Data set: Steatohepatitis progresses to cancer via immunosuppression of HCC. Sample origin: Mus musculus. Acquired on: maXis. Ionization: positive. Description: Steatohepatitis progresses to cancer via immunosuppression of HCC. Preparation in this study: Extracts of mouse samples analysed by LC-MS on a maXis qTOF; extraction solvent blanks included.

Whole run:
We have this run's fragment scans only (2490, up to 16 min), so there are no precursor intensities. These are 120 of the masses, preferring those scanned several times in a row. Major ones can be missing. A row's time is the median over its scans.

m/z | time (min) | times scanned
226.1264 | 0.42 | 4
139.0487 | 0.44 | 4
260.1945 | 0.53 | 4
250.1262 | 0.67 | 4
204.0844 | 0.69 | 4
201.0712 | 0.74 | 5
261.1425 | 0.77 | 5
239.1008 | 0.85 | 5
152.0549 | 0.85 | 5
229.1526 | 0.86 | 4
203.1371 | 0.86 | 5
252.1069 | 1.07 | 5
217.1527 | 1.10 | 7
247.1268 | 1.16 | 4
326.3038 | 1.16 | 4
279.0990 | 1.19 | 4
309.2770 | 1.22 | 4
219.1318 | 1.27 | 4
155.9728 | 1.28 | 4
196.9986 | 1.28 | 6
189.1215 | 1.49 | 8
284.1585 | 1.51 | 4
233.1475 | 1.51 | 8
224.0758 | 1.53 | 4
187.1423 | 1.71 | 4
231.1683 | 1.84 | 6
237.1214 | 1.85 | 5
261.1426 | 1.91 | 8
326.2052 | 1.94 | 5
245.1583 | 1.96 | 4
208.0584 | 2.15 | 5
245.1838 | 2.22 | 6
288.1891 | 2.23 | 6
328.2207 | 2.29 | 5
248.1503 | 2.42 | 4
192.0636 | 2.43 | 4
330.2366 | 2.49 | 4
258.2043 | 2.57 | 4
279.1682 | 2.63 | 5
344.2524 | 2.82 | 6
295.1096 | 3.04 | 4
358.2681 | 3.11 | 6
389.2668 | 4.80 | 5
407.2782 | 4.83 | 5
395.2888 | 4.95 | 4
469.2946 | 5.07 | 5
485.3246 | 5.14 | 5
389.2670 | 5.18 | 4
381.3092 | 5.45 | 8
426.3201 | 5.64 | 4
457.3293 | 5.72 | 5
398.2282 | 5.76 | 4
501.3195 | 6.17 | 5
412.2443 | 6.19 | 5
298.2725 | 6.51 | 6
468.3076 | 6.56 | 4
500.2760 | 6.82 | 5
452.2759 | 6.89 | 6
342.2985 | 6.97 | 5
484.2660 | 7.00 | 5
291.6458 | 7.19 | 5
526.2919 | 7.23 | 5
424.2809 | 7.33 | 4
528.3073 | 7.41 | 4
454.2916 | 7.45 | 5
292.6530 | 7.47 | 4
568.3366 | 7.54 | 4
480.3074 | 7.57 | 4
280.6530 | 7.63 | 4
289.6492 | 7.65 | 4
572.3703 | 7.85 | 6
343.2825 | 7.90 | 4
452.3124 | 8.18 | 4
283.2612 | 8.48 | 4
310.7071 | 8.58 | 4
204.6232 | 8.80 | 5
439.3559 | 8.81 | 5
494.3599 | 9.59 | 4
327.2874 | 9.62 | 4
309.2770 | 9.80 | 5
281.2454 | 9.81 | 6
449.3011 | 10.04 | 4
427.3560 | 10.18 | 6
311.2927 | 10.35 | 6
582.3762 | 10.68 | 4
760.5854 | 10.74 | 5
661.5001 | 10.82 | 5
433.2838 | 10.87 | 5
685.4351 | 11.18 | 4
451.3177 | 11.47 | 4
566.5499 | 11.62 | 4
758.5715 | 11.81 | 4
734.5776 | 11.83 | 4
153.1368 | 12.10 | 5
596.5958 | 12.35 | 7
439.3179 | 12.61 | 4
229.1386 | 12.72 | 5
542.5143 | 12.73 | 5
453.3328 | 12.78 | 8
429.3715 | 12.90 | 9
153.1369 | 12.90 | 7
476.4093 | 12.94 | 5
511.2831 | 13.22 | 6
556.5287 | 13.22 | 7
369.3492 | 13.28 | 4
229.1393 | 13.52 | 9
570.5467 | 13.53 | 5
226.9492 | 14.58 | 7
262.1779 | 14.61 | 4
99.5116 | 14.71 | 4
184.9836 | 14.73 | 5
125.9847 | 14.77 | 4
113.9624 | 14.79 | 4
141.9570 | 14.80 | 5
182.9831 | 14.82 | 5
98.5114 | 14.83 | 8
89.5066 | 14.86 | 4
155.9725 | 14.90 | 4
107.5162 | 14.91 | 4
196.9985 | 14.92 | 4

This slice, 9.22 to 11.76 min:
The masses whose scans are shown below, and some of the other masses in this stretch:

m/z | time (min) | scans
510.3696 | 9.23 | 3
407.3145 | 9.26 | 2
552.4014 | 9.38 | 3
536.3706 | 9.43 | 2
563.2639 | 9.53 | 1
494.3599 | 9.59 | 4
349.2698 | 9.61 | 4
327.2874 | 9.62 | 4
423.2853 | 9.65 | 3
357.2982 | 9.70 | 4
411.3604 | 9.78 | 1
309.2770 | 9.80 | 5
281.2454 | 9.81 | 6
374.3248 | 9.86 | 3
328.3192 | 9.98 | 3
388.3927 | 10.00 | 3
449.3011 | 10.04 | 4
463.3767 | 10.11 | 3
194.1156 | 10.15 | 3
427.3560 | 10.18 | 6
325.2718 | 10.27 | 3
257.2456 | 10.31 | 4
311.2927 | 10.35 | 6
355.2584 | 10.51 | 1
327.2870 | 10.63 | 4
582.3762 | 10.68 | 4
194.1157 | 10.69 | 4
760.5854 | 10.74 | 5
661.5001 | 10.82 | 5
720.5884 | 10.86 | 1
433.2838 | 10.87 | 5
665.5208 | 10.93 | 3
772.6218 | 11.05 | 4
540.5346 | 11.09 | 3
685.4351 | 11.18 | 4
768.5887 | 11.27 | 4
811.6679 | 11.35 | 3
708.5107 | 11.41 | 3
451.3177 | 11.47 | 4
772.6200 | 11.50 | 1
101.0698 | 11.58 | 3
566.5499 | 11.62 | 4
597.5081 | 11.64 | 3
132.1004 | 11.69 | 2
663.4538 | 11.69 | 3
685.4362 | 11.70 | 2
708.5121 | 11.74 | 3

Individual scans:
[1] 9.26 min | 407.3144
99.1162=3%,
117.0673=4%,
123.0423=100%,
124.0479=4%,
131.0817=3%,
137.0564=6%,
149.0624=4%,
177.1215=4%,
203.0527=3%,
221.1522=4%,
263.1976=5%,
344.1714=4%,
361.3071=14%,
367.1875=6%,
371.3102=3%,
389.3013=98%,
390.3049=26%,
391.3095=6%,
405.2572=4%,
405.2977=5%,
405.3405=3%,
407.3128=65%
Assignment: C25H43O4+; most likely C25H42O4 as [M+H]+. No structure assigned. (p = 0.96).
Peak formulas, by exact mass:
- 407.3128: C25H43O4+ precursor
- 389.3013: C25H41O3+ loss of H2O
- 361.3071: C24H41O2+ loss of CH2O2
- 263.1976: C17H27O2+
- 123.0423: C7H7O2+
Structure candidates for C25H42O4 [M+H]+, most likely first:
- O=C(O)CCCCCCCCCCCCCCCCCCc1cc(O)cc(O)c1 (in silico), p=0.10
- other, p=0.90

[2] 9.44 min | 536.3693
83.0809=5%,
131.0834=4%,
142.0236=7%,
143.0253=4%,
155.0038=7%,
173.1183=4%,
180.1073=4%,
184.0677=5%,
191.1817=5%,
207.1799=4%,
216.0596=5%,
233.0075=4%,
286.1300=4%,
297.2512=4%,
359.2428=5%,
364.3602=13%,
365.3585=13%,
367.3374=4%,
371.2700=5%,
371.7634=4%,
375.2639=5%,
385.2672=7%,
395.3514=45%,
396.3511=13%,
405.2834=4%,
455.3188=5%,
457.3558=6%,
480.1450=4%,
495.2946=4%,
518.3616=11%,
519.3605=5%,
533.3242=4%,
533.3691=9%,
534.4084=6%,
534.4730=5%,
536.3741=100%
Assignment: The ion is best explained as C27H55NO7P+.
Peak formulas, by exact mass:
- 395.3514: C25H47O3+
- 385.2672: C18H42O6P+
- 375.2639: C20H40O4P+
- 131.0834: C10H11+

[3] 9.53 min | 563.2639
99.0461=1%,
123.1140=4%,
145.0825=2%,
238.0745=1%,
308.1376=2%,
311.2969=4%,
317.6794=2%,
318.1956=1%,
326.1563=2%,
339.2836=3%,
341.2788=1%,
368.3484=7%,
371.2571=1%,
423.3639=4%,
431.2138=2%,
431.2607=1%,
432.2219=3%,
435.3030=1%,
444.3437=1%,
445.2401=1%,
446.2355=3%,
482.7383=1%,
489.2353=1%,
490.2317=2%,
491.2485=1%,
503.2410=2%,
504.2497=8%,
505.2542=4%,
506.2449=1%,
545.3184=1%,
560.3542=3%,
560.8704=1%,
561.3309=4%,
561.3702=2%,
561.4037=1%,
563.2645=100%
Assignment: Best ion formula, uncertain: C34H35N4O4+.

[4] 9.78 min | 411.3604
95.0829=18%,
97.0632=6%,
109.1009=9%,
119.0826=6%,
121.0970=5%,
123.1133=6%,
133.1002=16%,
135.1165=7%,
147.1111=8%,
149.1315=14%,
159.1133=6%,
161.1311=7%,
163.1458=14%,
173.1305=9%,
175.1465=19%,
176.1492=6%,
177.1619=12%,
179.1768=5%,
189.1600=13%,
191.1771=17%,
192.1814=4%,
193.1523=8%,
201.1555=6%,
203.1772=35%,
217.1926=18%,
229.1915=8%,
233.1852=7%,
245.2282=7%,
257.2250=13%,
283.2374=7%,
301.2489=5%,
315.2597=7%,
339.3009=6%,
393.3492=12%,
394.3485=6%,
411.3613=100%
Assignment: Composition C29H47O+; not identified further. (p = 0.97).
Peak formulas, by exact mass:
- 411.3613: C29H47O+ precursor
- 393.3492: C29H45+ loss of H2O
- 339.3009: C25H39+ loss of C4H8O
- 301.2489: C21H33O+
- 257.2250: C19H29+
- 229.1915: C17H25+
- 217.1926: C16H25+
- 203.1772: C15H23+
- 191.1771: C14H23+
- 179.1768: C13H23+
- 177.1619: C13H21+
- 175.1465: C13H19+
- 173.1305: C13H17+
- 163.1458: C12H19+
- 161.1311: C12H17+
- 149.1315: C11H17+
- 135.1165: C10H15+
- 133.1002: C10H13+
- 109.1009: C8H13+
- 97.0632: C6H9O+
Structure candidates for C29H46O [M+H]+, most likely first:
- CC1(C)CCC2=C(C1)C1CCC3C4(C)CCC(=O)C(C)(C)C4CCC3(C)C1(C)CC2, p=0.14
- CC1CCC2(C)CCC3(C)C(=CCC4C5(C)CCC(=O)C(C)C5CCC43C)C2C1C, p=0.04
- C=C(C)C1CCC2(C)CCC3(C)C(CCC4C5(C)CC(=O)C(C)(C)C5CCC43C)C12, p=0.03
- CC(C)=CCCC(C)=C1CCC2(C)C1CCC1C3(C)CCC(=O)C(C)C3CCC12C, p=0.03
- other, p=0.76

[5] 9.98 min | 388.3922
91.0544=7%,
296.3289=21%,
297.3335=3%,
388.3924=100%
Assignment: [M]+ of C27H50N: N-Benzyldimethylstearyl ammonium, CCCCCCCCCCCCCCCCCC[N+](C)(C)Cc1ccccc1, or an isomer much like it. (p = 0.95). Class: Benzene and substituted derivatives.
Peak formulas, by exact mass:
- 388.3924: C27H50N+ precursor
- 296.3289: C20H42N+ loss of C7H8
- 91.0544: C7H7+

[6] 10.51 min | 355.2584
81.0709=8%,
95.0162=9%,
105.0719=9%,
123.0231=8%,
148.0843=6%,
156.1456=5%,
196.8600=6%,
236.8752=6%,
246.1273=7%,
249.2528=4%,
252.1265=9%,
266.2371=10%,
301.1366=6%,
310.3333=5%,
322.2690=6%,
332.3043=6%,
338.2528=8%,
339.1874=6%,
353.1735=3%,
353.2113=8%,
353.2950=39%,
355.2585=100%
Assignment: Composition C22H36NaO2+; not identified further. Another ion of the same compound would help confirm this.

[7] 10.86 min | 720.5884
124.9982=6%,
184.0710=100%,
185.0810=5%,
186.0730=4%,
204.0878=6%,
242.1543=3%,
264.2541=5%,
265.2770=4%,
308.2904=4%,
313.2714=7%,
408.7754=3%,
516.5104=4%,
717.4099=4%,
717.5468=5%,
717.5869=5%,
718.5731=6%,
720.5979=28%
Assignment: Level 3: PC O-32:0 | C40H82NO7P | [M+H]+.
Peak formulas, by exact mass:
- 313.2714: C19H37O3+
- 308.2904: C20H38NO+
- 184.0710: C5H15NO4P+
- 124.9982: C2H6O4P+

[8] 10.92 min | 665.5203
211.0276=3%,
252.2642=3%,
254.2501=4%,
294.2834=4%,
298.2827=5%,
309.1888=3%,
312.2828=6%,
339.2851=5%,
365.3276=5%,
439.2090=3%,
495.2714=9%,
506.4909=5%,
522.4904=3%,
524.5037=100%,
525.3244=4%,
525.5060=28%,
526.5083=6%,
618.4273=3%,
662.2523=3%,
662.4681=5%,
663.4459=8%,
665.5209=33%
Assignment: C35H74N2O7P+; most likely C35H73N2O7P as [M+H]+. No structure assigned. (p = 0.92). Class: Organic phosphoric acids and derivatives.
Peak formulas, by exact mass:
- 665.5209: C35H74N2O7P+ precursor
- 506.4909: C33H64NO2+
- 339.2851: C21H39O3+

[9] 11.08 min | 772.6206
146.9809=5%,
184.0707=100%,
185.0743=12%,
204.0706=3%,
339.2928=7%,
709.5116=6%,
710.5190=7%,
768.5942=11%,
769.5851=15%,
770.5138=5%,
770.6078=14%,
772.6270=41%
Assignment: Probably PC O-36:2, C44H86NO7P, as [M+H]+. (p = 0.74).
Peak formulas, by exact mass:
- 184.0707: C5H15NO4P+

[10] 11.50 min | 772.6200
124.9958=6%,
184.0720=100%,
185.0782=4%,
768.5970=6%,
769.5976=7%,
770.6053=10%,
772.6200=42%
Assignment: ether phosphatidylcholine; PC O-36:2; C44H86NO7P; [M+H]+.
Peak formulas, by exact mass:
- 772.6200: C44H87NO7P+ precursor
- 184.0720: C5H15NO4P+

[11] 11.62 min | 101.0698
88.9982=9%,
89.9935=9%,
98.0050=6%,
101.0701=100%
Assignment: Best ion formula, uncertain: C4H9N2O+. A better scan would help confirm this.

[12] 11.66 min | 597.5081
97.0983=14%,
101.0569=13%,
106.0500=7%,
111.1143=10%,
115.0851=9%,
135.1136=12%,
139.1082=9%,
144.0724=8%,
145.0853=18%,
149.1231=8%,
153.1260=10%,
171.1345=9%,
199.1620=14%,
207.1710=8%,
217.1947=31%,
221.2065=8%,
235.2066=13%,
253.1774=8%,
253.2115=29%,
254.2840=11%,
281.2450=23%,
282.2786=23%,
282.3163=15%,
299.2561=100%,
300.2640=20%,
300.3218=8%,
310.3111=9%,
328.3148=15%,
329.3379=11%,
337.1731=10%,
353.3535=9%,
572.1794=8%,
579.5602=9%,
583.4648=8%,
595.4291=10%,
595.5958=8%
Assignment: Best ion formula, uncertain: C36H69O6+. (p = 0.57).
Peak formulas, by exact mass:
- 329.3379: C21H45O2+
- 299.2561: C18H35O3+
- 281.2450: C18H33O2+
- 253.1774: C15H25O3+
- 217.1947: C16H25+
- 153.1260: C10H17O+
- 145.0853: C7H13O3+

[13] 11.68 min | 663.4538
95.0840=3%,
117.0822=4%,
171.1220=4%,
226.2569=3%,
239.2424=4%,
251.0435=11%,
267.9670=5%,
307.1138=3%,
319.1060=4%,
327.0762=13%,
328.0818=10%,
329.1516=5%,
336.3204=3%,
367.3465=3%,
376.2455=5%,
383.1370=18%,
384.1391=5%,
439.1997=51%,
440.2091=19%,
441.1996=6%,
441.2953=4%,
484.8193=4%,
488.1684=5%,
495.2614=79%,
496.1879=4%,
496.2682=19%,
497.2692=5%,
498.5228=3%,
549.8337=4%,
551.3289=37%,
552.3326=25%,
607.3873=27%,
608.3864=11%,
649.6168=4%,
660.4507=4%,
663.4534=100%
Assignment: [M+H]+ of C42H63O4P, probably Tris(2,4-di-tert-butylphenyl)phosphate, CC(C)(C)c1ccc(OP(=O)(Oc2ccc(C(C)(C)C)cc2C(C)(C)C)Oc2ccc(C(C)(C)C)cc2C(C)(C)C)c(C(C)(C)C)c1. (p = 0.81). Class: Organic phosphoric acids and derivatives.
Peak formulas, by exact mass:
- 663.4534: C42H64O4P+ precursor
- 607.3873: C38H56O4P+ loss of C4H8
- 552.3326: C34H49O4P+•
- 496.2682: C30H41O4P+•
- 495.2614: C30H40O4P+
- 440.2091: C26H33O4P+•
- 439.1997: C26H32O4P+
- 383.1370: C22H24O4P+
- 328.0818: C18H17O4P+•
- 319.1060: C17H20O4P+
- 251.0435: C12H12O4P+
- 95.0840: C7H11+
Structure candidates for C42H63O4P [M+H]+, most likely first:
- Tris(2,4-di-tert-butylphenyl)phosphate, CC(C)(C)c1ccc(OP(=O)(Oc2ccc(C(C)(C)C)cc2C(C)(C)C)Oc2ccc(C(C)(C)C)cc2C(C)(C)C)c(C(C)(C)C)c1, p=0.81
- other, p=0.19

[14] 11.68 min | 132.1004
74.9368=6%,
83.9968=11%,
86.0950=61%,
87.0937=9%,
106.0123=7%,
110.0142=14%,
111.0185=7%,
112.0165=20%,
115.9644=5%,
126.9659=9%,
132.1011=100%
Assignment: Composition C6H14NO2+; not identified further. A better scan would help confirm this.

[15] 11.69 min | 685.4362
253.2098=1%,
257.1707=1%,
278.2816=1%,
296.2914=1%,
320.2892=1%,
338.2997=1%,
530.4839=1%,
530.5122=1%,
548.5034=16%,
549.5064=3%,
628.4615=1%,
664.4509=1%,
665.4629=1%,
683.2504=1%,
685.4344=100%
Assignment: Elutes with scan 13, and the two masses fit one molecule, C42H63O4P, as [M+H]+ there and [M+Na]+ here. The ion is then C42H63NaO4P+.

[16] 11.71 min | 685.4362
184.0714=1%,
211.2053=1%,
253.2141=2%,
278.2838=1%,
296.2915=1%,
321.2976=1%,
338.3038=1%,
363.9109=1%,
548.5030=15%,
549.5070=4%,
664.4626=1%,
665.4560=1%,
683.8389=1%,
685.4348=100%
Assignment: Elutes with scan 13, and together they fit one molecule, C42H63O4P, as [M+H]+ there and [M+Na]+ here. So this ion is probably C42H63NaO4P+.

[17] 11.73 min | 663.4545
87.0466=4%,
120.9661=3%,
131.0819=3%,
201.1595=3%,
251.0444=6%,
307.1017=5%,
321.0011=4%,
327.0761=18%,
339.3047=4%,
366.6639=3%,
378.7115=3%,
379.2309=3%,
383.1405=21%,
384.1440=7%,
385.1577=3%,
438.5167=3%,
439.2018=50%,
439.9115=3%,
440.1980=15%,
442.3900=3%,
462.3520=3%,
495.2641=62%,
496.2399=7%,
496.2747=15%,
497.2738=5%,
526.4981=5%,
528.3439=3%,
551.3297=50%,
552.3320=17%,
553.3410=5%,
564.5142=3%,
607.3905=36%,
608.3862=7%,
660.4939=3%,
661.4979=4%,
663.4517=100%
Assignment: [M+H]+ of C42H63O4P, probably Tris(2,4-di-tert-butylphenyl)phosphate, CC(C)(C)c1ccc(OP(=O)(Oc2ccc(C(C)(C)C)cc2C(C)(C)C)Oc2ccc(C(C)(C)C)cc2C(C)(C)C)c(C(C)(C)C)c1. (p = 0.79). Class: Organic phosphoric acids and derivatives.
Peak formulas, by exact mass:
- 663.4517: C42H64O4P+ precursor
- 607.3905: C38H56O4P+ loss of C4H8
- 553.3410: C34H50O4P+
- 497.2738: C30H42O4P+
- 495.2641: C30H40O4P+
- 439.2018: C26H32O4P+
- 251.0444: C12H12O4P+
Structure candidates for C42H63O4P [M+H]+, most likely first:
- Tris(2,4-di-tert-butylphenyl)phosphate, CC(C)(C)c1ccc(OP(=O)(Oc2ccc(C(C)(C)C)cc2C(C)(C)C)Oc2ccc(C(C)(C)C)cc2C(C)(C)C)c(C(C)(C)C)c1, p=0.79
- other, p=0.21

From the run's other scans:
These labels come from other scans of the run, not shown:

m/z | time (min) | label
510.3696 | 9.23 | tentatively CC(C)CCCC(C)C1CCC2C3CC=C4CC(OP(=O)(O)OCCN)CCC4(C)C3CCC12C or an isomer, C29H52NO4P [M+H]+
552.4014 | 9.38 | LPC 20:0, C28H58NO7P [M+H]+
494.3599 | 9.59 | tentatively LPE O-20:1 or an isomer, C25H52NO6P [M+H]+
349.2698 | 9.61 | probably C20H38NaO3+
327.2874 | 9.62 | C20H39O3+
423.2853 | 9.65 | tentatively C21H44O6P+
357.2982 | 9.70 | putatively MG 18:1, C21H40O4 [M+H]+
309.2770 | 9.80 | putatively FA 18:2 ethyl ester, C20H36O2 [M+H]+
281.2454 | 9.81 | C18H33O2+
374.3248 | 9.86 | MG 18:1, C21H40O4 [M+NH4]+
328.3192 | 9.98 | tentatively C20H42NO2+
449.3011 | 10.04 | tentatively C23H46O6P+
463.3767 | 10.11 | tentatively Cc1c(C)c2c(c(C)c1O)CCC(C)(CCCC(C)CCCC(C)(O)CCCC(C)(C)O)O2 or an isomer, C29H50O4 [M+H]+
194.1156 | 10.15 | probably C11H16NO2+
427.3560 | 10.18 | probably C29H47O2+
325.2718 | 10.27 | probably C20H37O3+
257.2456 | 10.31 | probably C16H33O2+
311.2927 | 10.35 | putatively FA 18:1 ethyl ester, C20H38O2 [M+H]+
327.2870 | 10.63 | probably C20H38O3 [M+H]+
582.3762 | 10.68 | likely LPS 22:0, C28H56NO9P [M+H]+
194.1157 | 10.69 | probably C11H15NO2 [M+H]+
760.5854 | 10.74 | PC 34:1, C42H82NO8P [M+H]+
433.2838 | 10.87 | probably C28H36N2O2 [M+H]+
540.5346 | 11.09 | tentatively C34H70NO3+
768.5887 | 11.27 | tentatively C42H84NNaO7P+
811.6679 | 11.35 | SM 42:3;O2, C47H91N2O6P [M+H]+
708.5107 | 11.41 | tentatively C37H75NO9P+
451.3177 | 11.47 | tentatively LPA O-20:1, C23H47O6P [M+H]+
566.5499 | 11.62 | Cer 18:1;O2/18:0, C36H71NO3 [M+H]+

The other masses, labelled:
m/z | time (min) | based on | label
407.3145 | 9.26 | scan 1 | probably C25H42O4 [M+H]+
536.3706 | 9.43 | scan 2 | C27H55NO7P+
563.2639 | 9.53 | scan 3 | tentatively C34H35N4O4+
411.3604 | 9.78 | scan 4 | C29H47O+
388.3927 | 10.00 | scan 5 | N-Benzyldimethylstearyl ammonium or an isomer, C27H50N [M]+, usually a lab contaminant
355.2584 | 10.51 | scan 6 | probably C22H36NaO2+
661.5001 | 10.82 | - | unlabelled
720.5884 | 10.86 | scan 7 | PC O-32:0, C40H82NO7P [M+H]+
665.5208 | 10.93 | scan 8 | probably C35H73N2O7P [M+H]+
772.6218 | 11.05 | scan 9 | likely PC O-36:2, C44H86NO7P [M+H]+
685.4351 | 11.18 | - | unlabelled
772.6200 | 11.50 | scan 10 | PC O-36:2, C44H86NO7P [M+H]+
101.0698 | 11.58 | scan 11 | tentatively C4H9N2O+
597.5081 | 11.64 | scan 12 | tentatively C36H69O6+
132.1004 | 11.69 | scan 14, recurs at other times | probably C6H14NO2+ (perhaps background, or a peak's tail)
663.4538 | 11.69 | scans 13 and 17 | likely Tris(2,4-di-tert-butylphenyl)phosphate, C42H63O4P [M+H]+, usually a lab contaminant
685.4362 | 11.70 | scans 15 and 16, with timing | probably [M+Na]+ of the molecule that gives 663.4538 (likely Tris(2,4-di-tert-butylphenyl)phosphate), usually a lab contaminant
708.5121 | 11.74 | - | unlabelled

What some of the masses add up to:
- At 11.69 min, 2 masses probably come from one molecule, likely Tris(2,4-di-tert-butylphenyl)phosphate (C42H63O4P), usually a lab contaminant: 663.4538 [M+H]+ and 685.4362 [M+Na]+.